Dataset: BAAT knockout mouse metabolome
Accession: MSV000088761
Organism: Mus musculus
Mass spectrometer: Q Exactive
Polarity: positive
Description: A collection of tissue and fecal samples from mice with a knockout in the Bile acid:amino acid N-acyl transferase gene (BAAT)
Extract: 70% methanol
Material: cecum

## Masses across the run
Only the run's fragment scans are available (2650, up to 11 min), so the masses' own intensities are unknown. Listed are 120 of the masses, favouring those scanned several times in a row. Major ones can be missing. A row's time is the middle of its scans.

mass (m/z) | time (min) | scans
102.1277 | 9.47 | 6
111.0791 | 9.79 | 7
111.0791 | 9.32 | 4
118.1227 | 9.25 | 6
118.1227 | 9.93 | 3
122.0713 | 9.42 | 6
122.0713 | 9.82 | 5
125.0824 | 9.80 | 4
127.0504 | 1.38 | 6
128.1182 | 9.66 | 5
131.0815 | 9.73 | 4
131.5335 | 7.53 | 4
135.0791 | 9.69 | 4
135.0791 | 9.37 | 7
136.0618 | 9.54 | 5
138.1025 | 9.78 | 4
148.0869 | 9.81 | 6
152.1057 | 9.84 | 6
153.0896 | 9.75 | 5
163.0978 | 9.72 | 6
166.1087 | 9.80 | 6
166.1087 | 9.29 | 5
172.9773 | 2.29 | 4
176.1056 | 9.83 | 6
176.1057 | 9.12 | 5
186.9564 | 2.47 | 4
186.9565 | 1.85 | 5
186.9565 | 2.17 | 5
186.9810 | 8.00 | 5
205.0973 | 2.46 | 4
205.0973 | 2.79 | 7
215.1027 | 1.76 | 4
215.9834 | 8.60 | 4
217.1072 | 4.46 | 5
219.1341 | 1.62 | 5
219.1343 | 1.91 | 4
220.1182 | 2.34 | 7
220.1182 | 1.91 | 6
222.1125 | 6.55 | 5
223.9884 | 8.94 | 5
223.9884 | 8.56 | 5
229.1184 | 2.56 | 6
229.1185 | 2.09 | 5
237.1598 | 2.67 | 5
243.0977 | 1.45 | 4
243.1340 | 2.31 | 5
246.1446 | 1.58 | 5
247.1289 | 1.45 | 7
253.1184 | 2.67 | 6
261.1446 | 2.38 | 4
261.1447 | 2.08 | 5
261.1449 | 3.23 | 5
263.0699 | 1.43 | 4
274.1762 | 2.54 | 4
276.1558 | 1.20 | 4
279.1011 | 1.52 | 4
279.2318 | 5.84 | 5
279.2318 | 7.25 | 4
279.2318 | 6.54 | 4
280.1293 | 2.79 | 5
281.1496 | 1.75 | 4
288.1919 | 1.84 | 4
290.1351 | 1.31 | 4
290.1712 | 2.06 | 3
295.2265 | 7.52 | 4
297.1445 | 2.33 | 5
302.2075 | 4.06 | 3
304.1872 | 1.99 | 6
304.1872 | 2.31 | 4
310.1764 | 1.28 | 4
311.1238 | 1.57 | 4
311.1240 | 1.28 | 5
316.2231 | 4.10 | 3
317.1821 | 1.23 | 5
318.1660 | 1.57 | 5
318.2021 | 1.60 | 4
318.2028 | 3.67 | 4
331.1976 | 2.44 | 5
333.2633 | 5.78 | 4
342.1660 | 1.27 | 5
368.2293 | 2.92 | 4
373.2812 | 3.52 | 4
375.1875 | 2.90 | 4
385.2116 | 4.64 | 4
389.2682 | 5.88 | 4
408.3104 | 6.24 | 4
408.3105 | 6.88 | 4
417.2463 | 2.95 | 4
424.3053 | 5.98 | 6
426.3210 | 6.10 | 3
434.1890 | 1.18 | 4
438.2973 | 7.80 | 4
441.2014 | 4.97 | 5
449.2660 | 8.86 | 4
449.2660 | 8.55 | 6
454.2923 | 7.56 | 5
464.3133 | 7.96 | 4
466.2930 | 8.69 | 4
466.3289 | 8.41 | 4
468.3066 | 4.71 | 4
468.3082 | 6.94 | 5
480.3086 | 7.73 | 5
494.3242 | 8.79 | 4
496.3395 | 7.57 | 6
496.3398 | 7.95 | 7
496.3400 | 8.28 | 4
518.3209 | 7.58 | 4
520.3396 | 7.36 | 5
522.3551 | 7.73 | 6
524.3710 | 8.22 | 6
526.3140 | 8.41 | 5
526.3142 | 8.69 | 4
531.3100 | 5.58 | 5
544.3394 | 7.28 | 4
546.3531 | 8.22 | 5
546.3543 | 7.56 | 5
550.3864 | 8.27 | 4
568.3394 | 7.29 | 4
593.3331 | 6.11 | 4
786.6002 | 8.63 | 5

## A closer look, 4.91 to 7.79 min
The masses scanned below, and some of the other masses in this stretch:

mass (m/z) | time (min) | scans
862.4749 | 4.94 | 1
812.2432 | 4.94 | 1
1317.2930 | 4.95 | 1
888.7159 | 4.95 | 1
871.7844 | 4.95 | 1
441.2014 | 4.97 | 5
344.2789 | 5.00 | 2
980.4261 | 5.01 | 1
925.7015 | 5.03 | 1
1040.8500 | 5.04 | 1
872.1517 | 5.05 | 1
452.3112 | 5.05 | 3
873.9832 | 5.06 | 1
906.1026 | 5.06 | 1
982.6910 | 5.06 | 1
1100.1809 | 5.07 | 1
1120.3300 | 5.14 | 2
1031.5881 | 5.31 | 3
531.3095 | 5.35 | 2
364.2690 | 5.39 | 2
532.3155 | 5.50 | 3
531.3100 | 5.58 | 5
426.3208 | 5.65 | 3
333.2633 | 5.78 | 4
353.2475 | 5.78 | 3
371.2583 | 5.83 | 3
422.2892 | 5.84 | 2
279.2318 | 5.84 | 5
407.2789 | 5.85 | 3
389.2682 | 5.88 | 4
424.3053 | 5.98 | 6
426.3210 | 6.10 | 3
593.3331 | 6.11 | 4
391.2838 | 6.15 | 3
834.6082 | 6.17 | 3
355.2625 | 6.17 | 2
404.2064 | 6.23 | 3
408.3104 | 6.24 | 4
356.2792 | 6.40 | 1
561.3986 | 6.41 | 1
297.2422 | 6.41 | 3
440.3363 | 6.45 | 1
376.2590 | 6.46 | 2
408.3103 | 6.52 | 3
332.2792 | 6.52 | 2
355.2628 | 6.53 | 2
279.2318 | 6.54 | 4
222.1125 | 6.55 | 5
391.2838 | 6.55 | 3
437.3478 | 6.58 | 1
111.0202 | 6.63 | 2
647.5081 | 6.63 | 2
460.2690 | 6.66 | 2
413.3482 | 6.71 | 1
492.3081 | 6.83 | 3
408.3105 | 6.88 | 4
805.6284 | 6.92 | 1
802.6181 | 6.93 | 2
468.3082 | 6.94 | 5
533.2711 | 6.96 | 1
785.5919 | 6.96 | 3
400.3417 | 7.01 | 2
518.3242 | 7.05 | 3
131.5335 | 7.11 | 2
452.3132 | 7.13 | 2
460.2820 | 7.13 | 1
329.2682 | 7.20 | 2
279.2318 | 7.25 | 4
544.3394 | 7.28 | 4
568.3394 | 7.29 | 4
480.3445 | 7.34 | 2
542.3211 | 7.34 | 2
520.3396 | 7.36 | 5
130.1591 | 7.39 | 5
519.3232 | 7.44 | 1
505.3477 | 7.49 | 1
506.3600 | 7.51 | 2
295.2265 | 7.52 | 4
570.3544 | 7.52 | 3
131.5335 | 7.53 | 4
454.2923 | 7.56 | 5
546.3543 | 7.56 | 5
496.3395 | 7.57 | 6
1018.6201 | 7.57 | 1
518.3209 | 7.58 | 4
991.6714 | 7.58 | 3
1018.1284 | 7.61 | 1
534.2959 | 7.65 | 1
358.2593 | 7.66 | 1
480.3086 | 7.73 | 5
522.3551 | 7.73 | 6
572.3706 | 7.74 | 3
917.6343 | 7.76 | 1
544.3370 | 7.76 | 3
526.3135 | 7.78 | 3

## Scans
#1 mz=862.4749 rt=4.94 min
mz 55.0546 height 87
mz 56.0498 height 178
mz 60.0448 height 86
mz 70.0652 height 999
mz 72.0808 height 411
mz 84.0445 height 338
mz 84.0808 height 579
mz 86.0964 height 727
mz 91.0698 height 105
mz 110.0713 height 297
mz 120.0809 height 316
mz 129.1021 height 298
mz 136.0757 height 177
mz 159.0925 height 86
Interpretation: Fragments with one fitting formula: 136.0757 C8H10NO+, 129.1021 C6H13N2O+, 120.0809 C8H10N+, 110.0713 C5H8N3+, 86.0964 C5H12N+, 84.0808 C5H10N+, 84.0445 C4H6NO+, 72.0808 C4H10N+, 70.0652 C4H8N+, 60.0448 C2H6NO+, 56.0498 C3H6N+, 55.0546 C4H7+. Possible markers: 136.0757 (tyrosine immonium), 120.0809 (phenylalanine immonium), 110.0713 (histidine immonium).

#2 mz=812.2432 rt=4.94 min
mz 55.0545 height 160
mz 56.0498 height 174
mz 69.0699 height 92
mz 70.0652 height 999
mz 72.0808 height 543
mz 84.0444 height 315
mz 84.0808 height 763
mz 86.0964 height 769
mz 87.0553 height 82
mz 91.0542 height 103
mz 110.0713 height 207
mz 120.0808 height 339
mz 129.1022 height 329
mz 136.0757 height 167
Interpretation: Fragments with one fitting formula: 136.0757 C8H10NO+, 129.1022 C6H13N2O+, 120.0808 C8H10N+, 110.0713 C5H8N3+, 91.0542 C7H7+, 87.0553 C3H7N2O+, 86.0964 C5H12N+, 84.0808 C5H10N+, 84.0444 C4H6NO+, 72.0808 C4H10N+, 70.0652 C4H8N+, 69.0699 C5H9+, 56.0498 C3H6N+, 55.0545 C4H7+. Possible markers: 136.0757 (tyrosine immonium), 120.0808 (phenylalanine immonium), 110.0713 (histidine immonium).

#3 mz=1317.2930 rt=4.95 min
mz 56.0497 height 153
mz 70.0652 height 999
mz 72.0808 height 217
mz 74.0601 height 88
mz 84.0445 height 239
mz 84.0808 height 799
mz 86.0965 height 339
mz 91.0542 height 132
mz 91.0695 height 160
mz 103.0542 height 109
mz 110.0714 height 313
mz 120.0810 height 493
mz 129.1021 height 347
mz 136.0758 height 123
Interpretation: Fragments with one fitting formula: 136.0758 C8H10NO+, 129.1021 C6H13N2O+, 120.0810 C8H10N+, 110.0714 C5H8N3+, 103.0542 C8H7+, 91.0542 C7H7+, 86.0965 C5H12N+, 84.0808 C5H10N+, 84.0445 C4H6NO+, 74.0601 C3H8NO+, 72.0808 C4H10N+, 70.0652 C4H8N+, 56.0497 C3H6N+. Possible markers: 120.0810 (phenylalanine immonium), 110.0714 (histidine immonium), 86.0965 (leucine or isoleucine immonium).

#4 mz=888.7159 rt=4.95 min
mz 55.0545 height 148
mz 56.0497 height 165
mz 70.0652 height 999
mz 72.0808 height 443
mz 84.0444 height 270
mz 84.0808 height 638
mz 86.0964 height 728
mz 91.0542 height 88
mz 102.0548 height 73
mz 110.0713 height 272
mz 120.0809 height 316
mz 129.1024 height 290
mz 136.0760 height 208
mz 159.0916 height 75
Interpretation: Fragments with one fitting formula: 159.0916 C10H11N2+, 136.0760 C8H10NO+, 129.1024 C6H13N2O+, 120.0809 C8H10N+, 110.0713 C5H8N3+, 102.0548 C4H8NO2+, 91.0542 C7H7+, 86.0964 C5H12N+, 84.0808 C5H10N+, 84.0444 C4H6NO+, 72.0808 C4H10N+, 70.0652 C4H8N+, 56.0497 C3H6N+, 55.0545 C4H7+. Possible markers: 136.0760 (tyrosine immonium), 120.0809 (phenylalanine immonium), 110.0713 (histidine immonium).

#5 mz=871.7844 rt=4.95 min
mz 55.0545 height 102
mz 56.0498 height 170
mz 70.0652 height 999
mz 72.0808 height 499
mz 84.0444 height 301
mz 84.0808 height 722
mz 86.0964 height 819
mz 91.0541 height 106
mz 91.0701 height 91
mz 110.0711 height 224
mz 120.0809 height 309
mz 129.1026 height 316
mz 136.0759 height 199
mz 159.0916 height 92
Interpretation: Fragments with one fitting formula: 159.0916 C10H11N2+, 136.0759 C8H10NO+, 129.1026 C6H13N2O+, 120.0809 C8H10N+, 110.0711 C5H8N3+, 91.0541 C7H7+, 86.0964 C5H12N+, 84.0808 C5H10N+, 84.0444 C4H6NO+, 72.0808 C4H10N+, 70.0652 C4H8N+, 56.0498 C3H6N+, 55.0545 C4H7+. Possible markers: 136.0759 (tyrosine immonium), 120.0809 (phenylalanine immonium), 110.0711 (histidine immonium).

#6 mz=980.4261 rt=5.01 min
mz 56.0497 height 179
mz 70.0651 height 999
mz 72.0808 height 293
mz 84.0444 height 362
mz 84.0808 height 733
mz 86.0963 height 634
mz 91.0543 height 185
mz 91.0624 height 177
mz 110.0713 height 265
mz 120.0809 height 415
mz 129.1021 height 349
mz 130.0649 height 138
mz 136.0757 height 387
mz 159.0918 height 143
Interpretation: Fragments with one fitting formula: 159.0918 C10H11N2+, 136.0757 C8H10NO+, 130.0649 C9H8N+, 129.1021 C6H13N2O+, 120.0809 C8H10N+, 110.0713 C5H8N3+, 91.0543 C7H7+, 86.0963 C5H12N+, 84.0808 C5H10N+, 84.0444 C4H6NO+, 72.0808 C4H10N+, 70.0651 C4H8N+, 56.0497 C3H6N+. Possible markers: 136.0757 (tyrosine immonium), 120.0809 (phenylalanine immonium), 110.0713 (histidine immonium).

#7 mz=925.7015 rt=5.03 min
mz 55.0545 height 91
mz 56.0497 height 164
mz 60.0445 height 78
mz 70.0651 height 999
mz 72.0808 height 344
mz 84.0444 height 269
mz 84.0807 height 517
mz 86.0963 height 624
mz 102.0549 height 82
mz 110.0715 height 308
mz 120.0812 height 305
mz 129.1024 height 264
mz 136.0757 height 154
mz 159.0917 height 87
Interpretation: Fragments with one fitting formula: 159.0917 C10H11N2+, 136.0757 C8H10NO+, 129.1024 C6H13N2O+, 120.0812 C8H10N+, 110.0715 C5H8N3+, 102.0549 C4H8NO2+, 86.0963 C5H12N+, 84.0807 C5H10N+, 84.0444 C4H6NO+, 72.0808 C4H10N+, 70.0651 C4H8N+, 60.0445 C2H6NO+, 56.0497 C3H6N+, 55.0545 C4H7+. Possible markers: 136.0757 (tyrosine immonium), 120.0812 (phenylalanine immonium), 110.0715 (histidine immonium).

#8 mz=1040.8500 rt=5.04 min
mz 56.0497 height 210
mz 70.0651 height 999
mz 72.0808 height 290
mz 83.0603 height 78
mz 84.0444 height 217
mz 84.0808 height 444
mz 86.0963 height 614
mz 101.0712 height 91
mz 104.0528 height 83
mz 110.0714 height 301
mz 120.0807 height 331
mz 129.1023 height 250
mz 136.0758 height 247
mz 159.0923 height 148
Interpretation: Fragments with one fitting formula: 136.0758 C8H10NO+, 129.1023 C6H13N2O+, 120.0807 C8H10N+, 110.0714 C5H8N3+, 101.0712 C4H9N2O+, 86.0963 C5H12N+, 84.0808 C5H10N+, 84.0444 C4H6NO+, 83.0603 C4H7N2+, 72.0808 C4H10N+, 70.0651 C4H8N+, 56.0497 C3H6N+. Possible markers: 136.0758 (tyrosine immonium), 120.0807 (phenylalanine immonium), 110.0714 (histidine immonium).

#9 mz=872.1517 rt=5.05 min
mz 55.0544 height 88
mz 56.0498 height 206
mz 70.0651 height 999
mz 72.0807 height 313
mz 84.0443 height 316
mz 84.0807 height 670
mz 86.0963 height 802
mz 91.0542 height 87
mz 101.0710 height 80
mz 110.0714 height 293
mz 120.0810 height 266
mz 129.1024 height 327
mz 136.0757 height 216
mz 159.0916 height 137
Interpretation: Fragments with one fitting formula: 159.0916 C10H11N2+, 136.0757 C8H10NO+, 129.1024 C6H13N2O+, 120.0810 C8H10N+, 110.0714 C5H8N3+, 101.0710 C4H9N2O+, 91.0542 C7H7+, 86.0963 C5H12N+, 84.0807 C5H10N+, 84.0443 C4H6NO+, 72.0807 C4H10N+, 70.0651 C4H8N+, 56.0498 C3H6N+, 55.0544 C4H7+. Possible markers: 136.0757 (tyrosine immonium), 120.0810 (phenylalanine immonium), 110.0714 (histidine immonium).

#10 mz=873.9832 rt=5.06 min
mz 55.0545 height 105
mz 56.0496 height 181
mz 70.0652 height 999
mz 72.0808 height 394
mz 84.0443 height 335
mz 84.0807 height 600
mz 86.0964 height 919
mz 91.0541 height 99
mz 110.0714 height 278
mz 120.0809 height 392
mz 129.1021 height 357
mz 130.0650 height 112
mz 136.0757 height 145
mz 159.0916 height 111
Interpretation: Fragments with one fitting formula: 159.0916 C10H11N2+, 136.0757 C8H10NO+, 130.0650 C9H8N+, 129.1021 C6H13N2O+, 120.0809 C8H10N+, 110.0714 C5H8N3+, 91.0541 C7H7+, 86.0964 C5H12N+, 84.0807 C5H10N+, 84.0443 C4H6NO+, 72.0808 C4H10N+, 70.0652 C4H8N+, 56.0496 C3H6N+, 55.0545 C4H7+. Possible markers: 120.0809 (phenylalanine immonium), 110.0714 (histidine immonium), 86.0964 (leucine or isoleucine immonium).

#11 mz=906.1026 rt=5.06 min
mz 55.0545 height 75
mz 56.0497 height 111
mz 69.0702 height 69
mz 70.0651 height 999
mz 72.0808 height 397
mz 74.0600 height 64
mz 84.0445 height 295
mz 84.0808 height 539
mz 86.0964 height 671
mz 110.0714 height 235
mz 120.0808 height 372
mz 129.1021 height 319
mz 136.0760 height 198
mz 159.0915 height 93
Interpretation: Fragments with one fitting formula: 159.0915 C10H11N2+, 136.0760 C8H10NO+, 129.1021 C6H13N2O+, 120.0808 C8H10N+, 110.0714 C5H8N3+, 86.0964 C5H12N+, 84.0808 C5H10N+, 84.0445 C4H6NO+, 74.0600 C3H8NO+, 72.0808 C4H10N+, 70.0651 C4H8N+, 69.0702 C5H9+, 56.0497 C3H6N+, 55.0545 C4H7+. Possible markers: 136.0760 (tyrosine immonium), 120.0808 (phenylalanine immonium), 110.0714 (histidine immonium).

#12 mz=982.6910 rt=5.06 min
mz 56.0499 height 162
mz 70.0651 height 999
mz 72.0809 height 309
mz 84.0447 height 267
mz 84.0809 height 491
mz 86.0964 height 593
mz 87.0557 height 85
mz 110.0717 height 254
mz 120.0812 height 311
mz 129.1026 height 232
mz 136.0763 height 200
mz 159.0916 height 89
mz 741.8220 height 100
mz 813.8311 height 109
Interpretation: Fragments with one fitting formula: 159.0916 C10H11N2+, 136.0763 C8H10NO+, 129.1026 C6H13N2O+, 120.0812 C8H10N+, 87.0557 C3H7N2O+, 86.0964 C5H12N+, 84.0809 C5H10N+, 84.0447 C4H6NO+, 72.0809 C4H10N+, 70.0651 C4H8N+, 56.0499 C3H6N+. Possible markers: 136.0763 (tyrosine immonium), 120.0812 (phenylalanine immonium), 86.0964 (leucine or isoleucine immonium).

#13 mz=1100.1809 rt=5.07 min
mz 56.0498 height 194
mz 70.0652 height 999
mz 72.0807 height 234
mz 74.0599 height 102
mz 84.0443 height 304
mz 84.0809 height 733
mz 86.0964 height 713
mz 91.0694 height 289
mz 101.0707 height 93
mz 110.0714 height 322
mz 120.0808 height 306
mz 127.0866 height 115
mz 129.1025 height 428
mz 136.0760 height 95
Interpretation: Fragments with one fitting formula: 136.0760 C8H10NO+, 129.1025 C6H13N2O+, 127.0866 C6H11N2O+, 120.0808 C8H10N+, 110.0714 C5H8N3+, 101.0707 C4H9N2O+, 86.0964 C5H12N+, 84.0809 C5H10N+, 84.0443 C4H6NO+, 74.0599 C3H8NO+, 72.0807 C4H10N+, 70.0652 C4H8N+, 56.0498 C3H6N+. Possible markers: 120.0808 (phenylalanine immonium), 110.0714 (histidine immonium), 86.0964 (leucine or isoleucine immonium).

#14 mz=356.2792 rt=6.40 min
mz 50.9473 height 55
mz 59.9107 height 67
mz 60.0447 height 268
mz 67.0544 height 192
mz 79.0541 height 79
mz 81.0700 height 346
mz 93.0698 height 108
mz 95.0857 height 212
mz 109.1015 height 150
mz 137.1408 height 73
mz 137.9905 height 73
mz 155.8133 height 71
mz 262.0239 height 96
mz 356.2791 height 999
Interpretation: The ion is C20H38NO4+. (p = 1.00).
Peaks:
- m/z 356.2791 C20H38NO4+ precursor
- m/z 109.1015 C8H13+
- m/z 95.0857 C7H11+
- m/z 93.0698 C7H9+
- m/z 81.0700 C6H9+
- m/z 79.0541 C6H7+
- m/z 67.0544 C5H7+
- m/z 60.0447 C2H6NO+

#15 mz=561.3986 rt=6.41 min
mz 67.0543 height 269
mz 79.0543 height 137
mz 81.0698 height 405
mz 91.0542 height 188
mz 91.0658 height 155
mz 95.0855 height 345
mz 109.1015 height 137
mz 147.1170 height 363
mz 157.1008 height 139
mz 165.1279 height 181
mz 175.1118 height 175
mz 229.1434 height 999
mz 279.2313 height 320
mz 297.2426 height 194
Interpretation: Ion C30H57O9+, likely [M+H]+ of C30H56O9; structure open. (p = 0.93).
Peaks:
- m/z 297.2426 C18H33O3+
- m/z 279.2313 C18H31O2+
- m/z 229.1434 C12H21O4+
- m/z 175.1118 C12H15O+
- m/z 165.1279 C11H17O+
- m/z 157.1008 C12H13+
- m/z 147.1170 C11H15+
- m/z 109.1015 C8H13+
- m/z 95.0855 C7H11+
- m/z 91.0542 C7H7+
- m/z 81.0698 C6H9+
- m/z 79.0543 C6H7+
- m/z 67.0543 C5H7+

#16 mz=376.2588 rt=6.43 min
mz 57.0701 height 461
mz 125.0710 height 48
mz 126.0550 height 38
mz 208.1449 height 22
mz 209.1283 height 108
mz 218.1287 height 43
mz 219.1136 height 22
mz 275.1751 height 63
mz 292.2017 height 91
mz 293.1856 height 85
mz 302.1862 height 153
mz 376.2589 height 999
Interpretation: The ion is C21H34N3O3+. (p = 0.97). Class: Benzene and substituted derivatives.
Peaks:
- m/z 376.2589 C21H34N3O3+ precursor
- m/z 302.1862 C17H24N3O2+ (C4H10O lost)
- m/z 293.1856 C16H25N2O3+ (C5H9N lost)
- m/z 292.2017 C16H26N3O2+ (C5H8O lost)
- m/z 275.1751 C16H23N2O2+
- m/z 219.1136 C12H15N2O2+
- m/z 218.1287 C12H16N3O+
- m/z 209.1283 C11H17N2O2+
- m/z 208.1449 C11H18N3O+
- m/z 126.0550 C6H8NO2+
- m/z 125.0710 C6H9N2O+
- m/z 57.0701 C4H9+

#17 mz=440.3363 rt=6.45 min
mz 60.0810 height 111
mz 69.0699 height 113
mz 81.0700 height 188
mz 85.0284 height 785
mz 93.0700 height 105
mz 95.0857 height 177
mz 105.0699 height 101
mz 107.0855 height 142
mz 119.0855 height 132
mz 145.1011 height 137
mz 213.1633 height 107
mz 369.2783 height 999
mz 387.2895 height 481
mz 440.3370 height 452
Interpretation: [M+H]+ of CAR 18:2;O, C25H45NO5 (rule-based lipid annotation).
Peaks:
- m/z 440.3370 C25H46NO5+ precursor
- m/z 387.2895 C25H39O3+ (2 H2O + NH3 lost)
- m/z 369.2783 C25H37O2+
- m/z 213.1633 C16H21+
- m/z 145.1011 C11H13+
- m/z 119.0855 C9H11+
- m/z 107.0855 C8H11+
- m/z 105.0699 C8H9+
- m/z 95.0857 C7H11+
- m/z 93.0700 C7H9+
- m/z 85.0284 C4H5O2+
- m/z 81.0700 C6H9+
- m/z 69.0699 C5H9+
- m/z 60.0810 C3H10N+

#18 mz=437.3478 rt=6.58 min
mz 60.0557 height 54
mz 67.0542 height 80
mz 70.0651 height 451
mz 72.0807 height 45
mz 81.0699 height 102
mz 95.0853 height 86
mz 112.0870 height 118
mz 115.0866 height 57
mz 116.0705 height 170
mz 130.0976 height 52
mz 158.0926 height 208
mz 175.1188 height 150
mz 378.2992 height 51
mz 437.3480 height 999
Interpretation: Ion C24H45N4O3+, likely [M+H]+ of C24H44N4O3; structure open. (p = 0.98).
Peaks:
- m/z 437.3480 C24H45N4O3+ precursor
- m/z 378.2992 C23H40NO3+ (CH5N3 lost)
- m/z 175.1188 C6H15N4O2+
- m/z 158.0926 C6H12N3O2+
- m/z 130.0976 C5H12N3O+
- m/z 116.0705 C5H10NO2+
- m/z 115.0866 C5H11N2O+
- m/z 112.0870 C5H10N3+
- m/z 95.0853 C7H11+
- m/z 81.0699 C6H9+
- m/z 72.0807 C4H10N+
- m/z 70.0651 C4H8N+
- m/z 67.0542 C5H7+

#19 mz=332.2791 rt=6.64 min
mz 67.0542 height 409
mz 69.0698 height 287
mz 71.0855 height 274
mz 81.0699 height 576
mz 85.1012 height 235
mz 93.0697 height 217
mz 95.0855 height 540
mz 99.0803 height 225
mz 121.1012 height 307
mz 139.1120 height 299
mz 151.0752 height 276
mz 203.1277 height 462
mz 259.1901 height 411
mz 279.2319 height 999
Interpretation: Ion C18H38NO4+, likely [M+NH4]+ of C18H34O4; structure open. (p = 0.87).
Peaks:
- m/z 279.2319 C18H31O2+ (2 H2O + NH3 lost)
- m/z 259.1901 C14H27O4+ (C4H11N lost)
- m/z 203.1277 C10H19O4+
- m/z 151.0752 C9H11O2+
- m/z 139.1120 C9H15O+
- m/z 121.1012 C9H13+
- m/z 99.0803 C6H11O+
- m/z 95.0855 C7H11+
- m/z 93.0697 C7H9+
- m/z 85.1012 C6H13+
- m/z 81.0699 C6H9+
- m/z 71.0855 C5H11+
- m/z 69.0698 C5H9+
- m/z 67.0542 C5H7+

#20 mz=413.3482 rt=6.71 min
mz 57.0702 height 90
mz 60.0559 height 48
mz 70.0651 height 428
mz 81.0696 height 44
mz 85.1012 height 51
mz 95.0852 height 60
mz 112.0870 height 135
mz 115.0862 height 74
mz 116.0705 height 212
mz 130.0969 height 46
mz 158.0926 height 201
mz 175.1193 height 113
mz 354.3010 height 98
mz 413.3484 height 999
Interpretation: [M+H]+ of C16:0 N-Acyl Arginine (C22H44N4O3); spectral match. CCCCCCCCCCCCCCCC(=O)NC(CCCN=C(N)N)C(=O)O Branching and double-bond position are not determined by this spectrum.
Peaks:
- m/z 413.3484 C22H45N4O3+ precursor
- m/z 354.3010 C21H40NO3+ (CH5N3 lost)
- m/z 175.1193 C6H15N4O2+
- m/z 158.0926 C6H12N3O2+
- m/z 130.0969 C5H12N3O+
- m/z 116.0705 C5H10NO2+
- m/z 115.0862 C5H11N2O+
- m/z 112.0870 C5H10N3+
- m/z 95.0852 C7H11+
- m/z 85.1012 C6H13+
- m/z 81.0696 C6H9+
- m/z 70.0651 C4H8N+
- m/z 57.0702 C4H9+

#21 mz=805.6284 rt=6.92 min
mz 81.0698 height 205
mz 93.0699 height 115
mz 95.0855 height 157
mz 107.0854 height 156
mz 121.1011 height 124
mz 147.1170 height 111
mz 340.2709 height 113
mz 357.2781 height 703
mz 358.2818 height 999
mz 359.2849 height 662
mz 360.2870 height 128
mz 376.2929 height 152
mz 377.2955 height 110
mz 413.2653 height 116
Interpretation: Fragments with one fitting formula: 147.1170 C11H15+, 121.1011 C9H13+, 107.0854 C8H11+, 95.0855 C7H11+, 93.0699 C7H9+, 81.0698 C6H9+.

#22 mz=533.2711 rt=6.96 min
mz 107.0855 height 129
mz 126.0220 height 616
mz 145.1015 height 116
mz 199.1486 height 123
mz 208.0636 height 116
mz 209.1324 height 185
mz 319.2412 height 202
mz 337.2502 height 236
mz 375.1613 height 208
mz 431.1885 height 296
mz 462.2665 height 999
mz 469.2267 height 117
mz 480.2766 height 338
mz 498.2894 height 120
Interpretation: Best ion formula, uncertain: C25H37N6O7+. This spectrum alone may not be enough to confirm it. (p = 0.52).
Peaks:
- m/z 375.1613 C13H23N6O7+
- m/z 337.2502 C22H31N3+•
- m/z 209.1324 C16H17+
- m/z 208.0636 C13H8N2O+•
- m/z 199.1486 C15H19+
- m/z 145.1015 C11H13+
- m/z 107.0855 C8H11+
Ranked candidates for C25H36N6O7 [M+H]+:
- CC(C)C(NC(=O)CN)C(=O)NC(CC(N)=O)C(=O)NC(Cc1ccccc1)C(=O)N1CCCC1C(=O)O (27%)
- not listed (73%)

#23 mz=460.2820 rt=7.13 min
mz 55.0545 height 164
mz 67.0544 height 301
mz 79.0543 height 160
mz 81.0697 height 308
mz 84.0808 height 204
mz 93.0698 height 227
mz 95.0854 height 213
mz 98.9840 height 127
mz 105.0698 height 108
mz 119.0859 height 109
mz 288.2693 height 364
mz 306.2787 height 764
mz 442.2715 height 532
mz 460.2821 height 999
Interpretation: Likely the lipid LPE O-18:4 (C23H42NO6P, [M+H]+). (p = 0.82).
Peaks:
- m/z 460.2821 C23H43NO6P+ precursor
- m/z 442.2715 C23H41NO5P+ (H2O lost)
- m/z 306.2787 C20H36NO+
- m/z 288.2693 C20H34N+
- m/z 119.0859 C9H11+
- m/z 105.0698 C8H9+
- m/z 98.9840 H4O4P+
- m/z 95.0854 C7H11+
- m/z 93.0698 C7H9+
- m/z 84.0808 C5H10N+
- m/z 81.0697 C6H9+
- m/z 79.0543 C6H7+
- m/z 67.0544 C5H7+
- m/z 55.0545 C4H7+

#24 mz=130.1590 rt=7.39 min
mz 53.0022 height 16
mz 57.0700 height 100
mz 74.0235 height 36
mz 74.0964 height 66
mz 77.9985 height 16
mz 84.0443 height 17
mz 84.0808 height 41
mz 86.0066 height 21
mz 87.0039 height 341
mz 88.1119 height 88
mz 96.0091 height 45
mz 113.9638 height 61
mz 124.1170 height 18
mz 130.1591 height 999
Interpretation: The ion is C8H20N+. Possibly formed in the source.

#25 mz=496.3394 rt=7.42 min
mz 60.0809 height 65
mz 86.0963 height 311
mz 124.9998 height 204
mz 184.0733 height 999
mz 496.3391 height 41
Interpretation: lysophosphatidylcholine; LPC 16:0; C24H50NO7P; [M+H]+.
Peaks:
- m/z 496.3391 C24H51NO7P+ precursor
- m/z 184.0733 C5H15NO4P+
- m/z 124.9998 C2H6O4P+
- m/z 86.0963 C5H12N+
- m/z 60.0809 C3H10N+

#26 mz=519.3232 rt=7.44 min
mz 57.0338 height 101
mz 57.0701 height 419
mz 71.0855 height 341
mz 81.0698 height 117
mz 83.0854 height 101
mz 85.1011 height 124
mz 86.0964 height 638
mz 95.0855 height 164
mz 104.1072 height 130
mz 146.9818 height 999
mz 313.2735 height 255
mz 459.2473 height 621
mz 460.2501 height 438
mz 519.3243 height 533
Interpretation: Likely the lipid LPC 16:0 (C24H50NO7P, [M+Na]+). The selected precursor is its M+1 isotope peak. (p = 0.70)

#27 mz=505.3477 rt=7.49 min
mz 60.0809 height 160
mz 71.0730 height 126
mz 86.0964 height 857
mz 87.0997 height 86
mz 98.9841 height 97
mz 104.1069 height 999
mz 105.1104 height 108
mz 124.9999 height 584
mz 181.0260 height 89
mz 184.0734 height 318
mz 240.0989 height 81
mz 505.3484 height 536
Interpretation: Fragments with one fitting formula: 104.1069 C5H14NO+, 86.0964 C5H12N+, 60.0809 C3H10N+. Possible markers: 104.1069 (choline).

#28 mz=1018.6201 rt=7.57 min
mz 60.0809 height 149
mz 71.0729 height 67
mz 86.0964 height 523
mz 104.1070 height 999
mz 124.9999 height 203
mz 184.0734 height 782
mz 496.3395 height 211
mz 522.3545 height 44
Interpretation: Fragments with one fitting formula: 104.1070 C5H14NO+, 86.0964 C5H12N+, 60.0809 C3H10N+. Possible markers: 104.1070 (choline).

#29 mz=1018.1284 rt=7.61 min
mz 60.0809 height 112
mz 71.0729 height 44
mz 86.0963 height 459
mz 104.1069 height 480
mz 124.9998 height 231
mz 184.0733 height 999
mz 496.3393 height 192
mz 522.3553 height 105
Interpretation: Fragments with one fitting formula: 104.1069 C5H14NO+, 86.0963 C5H12N+, 60.0809 C3H10N+. Possible markers: 104.1069 (choline).

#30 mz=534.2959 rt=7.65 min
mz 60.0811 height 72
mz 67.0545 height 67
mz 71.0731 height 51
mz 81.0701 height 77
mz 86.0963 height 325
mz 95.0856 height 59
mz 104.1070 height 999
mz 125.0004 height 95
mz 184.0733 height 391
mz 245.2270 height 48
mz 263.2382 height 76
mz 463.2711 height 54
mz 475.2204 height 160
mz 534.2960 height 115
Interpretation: This mass peaks at the same time as that of scan 25, and the two masses fit one molecule, C24H50NO7P, as [M+H]+ there and [M+K]+ here. Likely the lipid LPC 16:0 (C24H50NO7P, [M+K]+). This scan alone may not settle the call. (p = 0.72).
Peaks:
- m/z 534.2960 C24H50KNO7P+ precursor
- m/z 475.2204 C21H41KO7P+ (C3H9N lost)
- m/z 245.2270 C18H29+
- m/z 104.1070 C5H14NO+
- m/z 95.0856 C7H11+
- m/z 86.0963 C5H12N+
- m/z 81.0701 C6H9+
- m/z 67.0545 C5H7+
- m/z 60.0811 C3H10N+

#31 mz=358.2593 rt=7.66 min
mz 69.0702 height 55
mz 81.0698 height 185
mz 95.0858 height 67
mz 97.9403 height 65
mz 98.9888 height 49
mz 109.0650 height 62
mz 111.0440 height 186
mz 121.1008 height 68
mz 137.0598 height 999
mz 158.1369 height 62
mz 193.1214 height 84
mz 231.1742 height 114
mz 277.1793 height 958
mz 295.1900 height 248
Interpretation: [M+NH4]+ of C19H32O5; a weak lead is COC(=O)CCCCCCCCCCC1(OC)OC(=O)C(C)=C1C or something close to it. (p = 0.58).
Peaks:
- m/z 295.1900 C17H27O4+
- m/z 277.1793 C17H25O3+
- m/z 231.1742 C16H23O+
- m/z 193.1214 C12H17O2+
- m/z 137.0598 C8H9O2+
- m/z 121.1008 C9H13+
- m/z 111.0440 C6H7O2+
- m/z 109.0650 C7H9O+
- m/z 95.0858 C7H11+
- m/z 81.0698 C6H9+
- m/z 69.0702 C5H9+

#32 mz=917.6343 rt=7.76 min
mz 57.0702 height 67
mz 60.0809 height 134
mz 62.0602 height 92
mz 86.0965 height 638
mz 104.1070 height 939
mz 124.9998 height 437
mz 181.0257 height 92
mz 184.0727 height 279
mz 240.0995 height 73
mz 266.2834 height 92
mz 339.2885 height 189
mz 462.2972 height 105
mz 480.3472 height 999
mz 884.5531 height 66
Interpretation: Fragments with one fitting formula: 104.1070 C5H14NO+, 86.0965 C5H12N+, 62.0602 C2H8NO+, 60.0809 C3H10N+, 57.0702 C4H9+. Possible markers: 104.1070 (choline).

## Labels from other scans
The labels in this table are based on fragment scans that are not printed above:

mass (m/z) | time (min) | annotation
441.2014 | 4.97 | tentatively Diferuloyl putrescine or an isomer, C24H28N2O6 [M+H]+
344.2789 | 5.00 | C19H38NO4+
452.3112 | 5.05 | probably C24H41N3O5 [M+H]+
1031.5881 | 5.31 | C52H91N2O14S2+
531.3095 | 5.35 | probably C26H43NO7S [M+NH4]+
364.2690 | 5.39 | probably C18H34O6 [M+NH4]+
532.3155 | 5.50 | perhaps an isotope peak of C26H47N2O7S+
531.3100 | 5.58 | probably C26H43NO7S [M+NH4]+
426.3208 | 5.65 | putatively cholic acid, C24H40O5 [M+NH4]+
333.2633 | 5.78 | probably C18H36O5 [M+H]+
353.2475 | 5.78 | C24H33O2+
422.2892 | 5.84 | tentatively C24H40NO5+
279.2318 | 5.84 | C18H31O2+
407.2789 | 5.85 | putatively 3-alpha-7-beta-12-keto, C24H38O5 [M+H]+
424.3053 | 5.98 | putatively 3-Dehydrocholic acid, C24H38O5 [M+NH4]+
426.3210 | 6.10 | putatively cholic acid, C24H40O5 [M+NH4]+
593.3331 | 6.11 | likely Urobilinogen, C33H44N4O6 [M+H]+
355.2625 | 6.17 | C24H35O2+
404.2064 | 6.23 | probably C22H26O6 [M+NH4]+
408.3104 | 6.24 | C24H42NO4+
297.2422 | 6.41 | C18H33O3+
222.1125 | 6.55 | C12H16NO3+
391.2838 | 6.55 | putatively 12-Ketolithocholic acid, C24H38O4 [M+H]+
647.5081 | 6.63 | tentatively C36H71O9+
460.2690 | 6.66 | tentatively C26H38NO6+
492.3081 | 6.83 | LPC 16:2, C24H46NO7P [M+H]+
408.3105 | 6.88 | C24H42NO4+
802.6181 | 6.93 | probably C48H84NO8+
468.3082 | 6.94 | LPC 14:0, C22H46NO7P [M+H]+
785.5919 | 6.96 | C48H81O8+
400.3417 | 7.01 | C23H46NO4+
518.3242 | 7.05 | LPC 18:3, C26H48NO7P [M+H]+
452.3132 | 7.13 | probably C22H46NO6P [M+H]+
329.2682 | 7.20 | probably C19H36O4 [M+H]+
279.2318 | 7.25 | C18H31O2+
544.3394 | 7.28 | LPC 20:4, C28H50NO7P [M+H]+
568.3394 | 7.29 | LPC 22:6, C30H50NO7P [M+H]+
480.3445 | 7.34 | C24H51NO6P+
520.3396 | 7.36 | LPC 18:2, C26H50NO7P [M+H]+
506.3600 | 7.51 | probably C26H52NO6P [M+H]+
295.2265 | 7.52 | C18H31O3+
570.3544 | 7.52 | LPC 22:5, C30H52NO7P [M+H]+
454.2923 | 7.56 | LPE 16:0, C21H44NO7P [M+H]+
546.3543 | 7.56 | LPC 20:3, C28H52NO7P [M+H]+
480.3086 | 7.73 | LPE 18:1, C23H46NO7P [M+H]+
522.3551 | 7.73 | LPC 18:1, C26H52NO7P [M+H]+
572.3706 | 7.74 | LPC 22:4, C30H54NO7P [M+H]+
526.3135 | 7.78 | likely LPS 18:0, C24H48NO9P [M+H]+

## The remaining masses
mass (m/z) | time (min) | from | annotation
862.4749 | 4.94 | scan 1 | unlabelled
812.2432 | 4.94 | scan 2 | unlabelled
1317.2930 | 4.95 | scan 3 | unlabelled
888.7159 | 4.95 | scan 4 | unlabelled
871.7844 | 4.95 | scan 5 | unlabelled
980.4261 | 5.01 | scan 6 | unlabelled
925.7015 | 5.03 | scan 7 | unlabelled
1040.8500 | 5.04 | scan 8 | unlabelled
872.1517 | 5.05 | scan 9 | unlabelled
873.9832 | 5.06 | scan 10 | unlabelled
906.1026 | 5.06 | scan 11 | unlabelled
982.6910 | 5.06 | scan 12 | unlabelled
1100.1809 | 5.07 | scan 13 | unlabelled
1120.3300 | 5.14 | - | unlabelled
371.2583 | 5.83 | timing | probably [M+H-2H2O]+ of the molecule that gives 407.2789 (putatively 3-alpha-7-beta-12-keto)
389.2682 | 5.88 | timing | probably [M+H-H2O]+ of the molecule that gives 407.2789 (putatively 3-alpha-7-beta-12-keto)
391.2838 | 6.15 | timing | probably [M+H-H2O]+ of the molecule that gives 426.3210 (putatively cholic acid)
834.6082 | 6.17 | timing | probably [2M+NH4]+ of the molecule that gives 426.3210 (putatively cholic acid)
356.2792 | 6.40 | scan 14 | C20H38NO4+
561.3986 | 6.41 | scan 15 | probably C30H56O9 [M+H]+
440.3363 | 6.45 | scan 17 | CAR 18:2;O, C25H45NO5 [M+H]+
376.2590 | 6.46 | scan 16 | C21H34N3O3+
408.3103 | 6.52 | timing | probably [M+NH4]+ of the molecule that gives 391.2838 (putatively 12-Ketolithocholic acid)
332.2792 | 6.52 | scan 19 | probably C18H34O4 [M+NH4]+
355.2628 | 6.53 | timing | probably [M+H-2H2O]+ of the molecule that gives 391.2838 (putatively 12-Ketolithocholic acid)
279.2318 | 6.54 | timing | probably [M+H-2H2O]+ of the molecule that gives 332.2792 (C18H34O4)
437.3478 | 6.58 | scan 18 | probably C24H44N4O3 [M+H]+
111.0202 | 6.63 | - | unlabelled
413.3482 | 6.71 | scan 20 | putatively C16:0 N-Acyl Arginine or an isomer, C22H44N4O3 [M+H]+
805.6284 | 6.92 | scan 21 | unlabelled
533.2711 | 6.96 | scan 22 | tentatively C25H37N6O7+
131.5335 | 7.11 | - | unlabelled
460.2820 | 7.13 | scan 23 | likely LPE O-18:4, C23H42NO6P [M+H]+
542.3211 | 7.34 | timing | probably [M+Na]+ of the molecule that gives 520.3396 (LPC 18:2)
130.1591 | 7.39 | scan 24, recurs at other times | probably C8H20N+ (perhaps background, or a peak's tail)
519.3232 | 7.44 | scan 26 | perhaps an isotope peak of C24H50NNaO7P+
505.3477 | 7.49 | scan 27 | unlabelled
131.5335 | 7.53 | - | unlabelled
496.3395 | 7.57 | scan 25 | LPC 16:0, C24H50NO7P [M+H]+
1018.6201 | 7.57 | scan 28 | unlabelled
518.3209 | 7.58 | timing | probably [M+Na]+ of the molecule that gives 496.3395 (LPC 16:0)
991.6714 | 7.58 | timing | probably [2M+H]+ of the molecule that gives 496.3395 (LPC 16:0)
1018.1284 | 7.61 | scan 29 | unlabelled
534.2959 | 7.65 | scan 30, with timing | probably [M+K]+ of the molecule that gives 496.3395 (LPC 16:0)
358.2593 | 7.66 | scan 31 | tentatively COC(=O)CCCCCCCCCCC1(OC)OC(=O)C(C)=C1C or an isomer, C19H32O5 [M+NH4]+
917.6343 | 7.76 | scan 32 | unlabelled
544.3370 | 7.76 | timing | probably [M+Na]+ of the molecule that gives 522.3551 (LPC 18:1)

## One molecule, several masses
- At 5.85 min, 3 masses probably come from one molecule, putatively 3-alpha-7-beta-12-keto (C24H38O5): 407.2789 [M+H]+, 389.2682 [M+H-H2O]+ and 371.2583 [M+H-2H2O]+.
- At 6.10 min, 3 masses probably come from one molecule, putatively cholic acid (C24H40O5): 426.3210 [M+NH4]+, 391.2838 [M+H-H2O]+ and 834.6082 [2M+NH4]+.
- At 6.52 min, 2 masses probably come from one molecule, C18H34O4: 332.2792 [M+NH4]+ and 279.2318 [M+H-2H2O]+.
- At 6.55 min, 3 masses probably come from one molecule, putatively 12-Ketolithocholic acid (C24H38O4): 391.2838 [M+H]+, 408.3103 [M+NH4]+ and 355.2628 [M+H-2H2O]+.
- At 7.36 min, 2 masses probably come from one molecule, LPC 18:2 (C26H50NO7P): 520.3396 [M+H]+ and 542.3211 [M+Na]+.
- At 7.57 min, 4 masses probably come from one molecule, LPC 16:0 (C24H50NO7P): 496.3395 [M+H]+, 518.3209 [M+Na]+, 534.2959 [M+K]+ and 991.6714 [2M+H]+.
- At 7.73 min, 2 masses probably come from one molecule, LPC 18:1 (C26H52NO7P): 522.3551 [M+H]+ and 544.3370 [M+Na]+.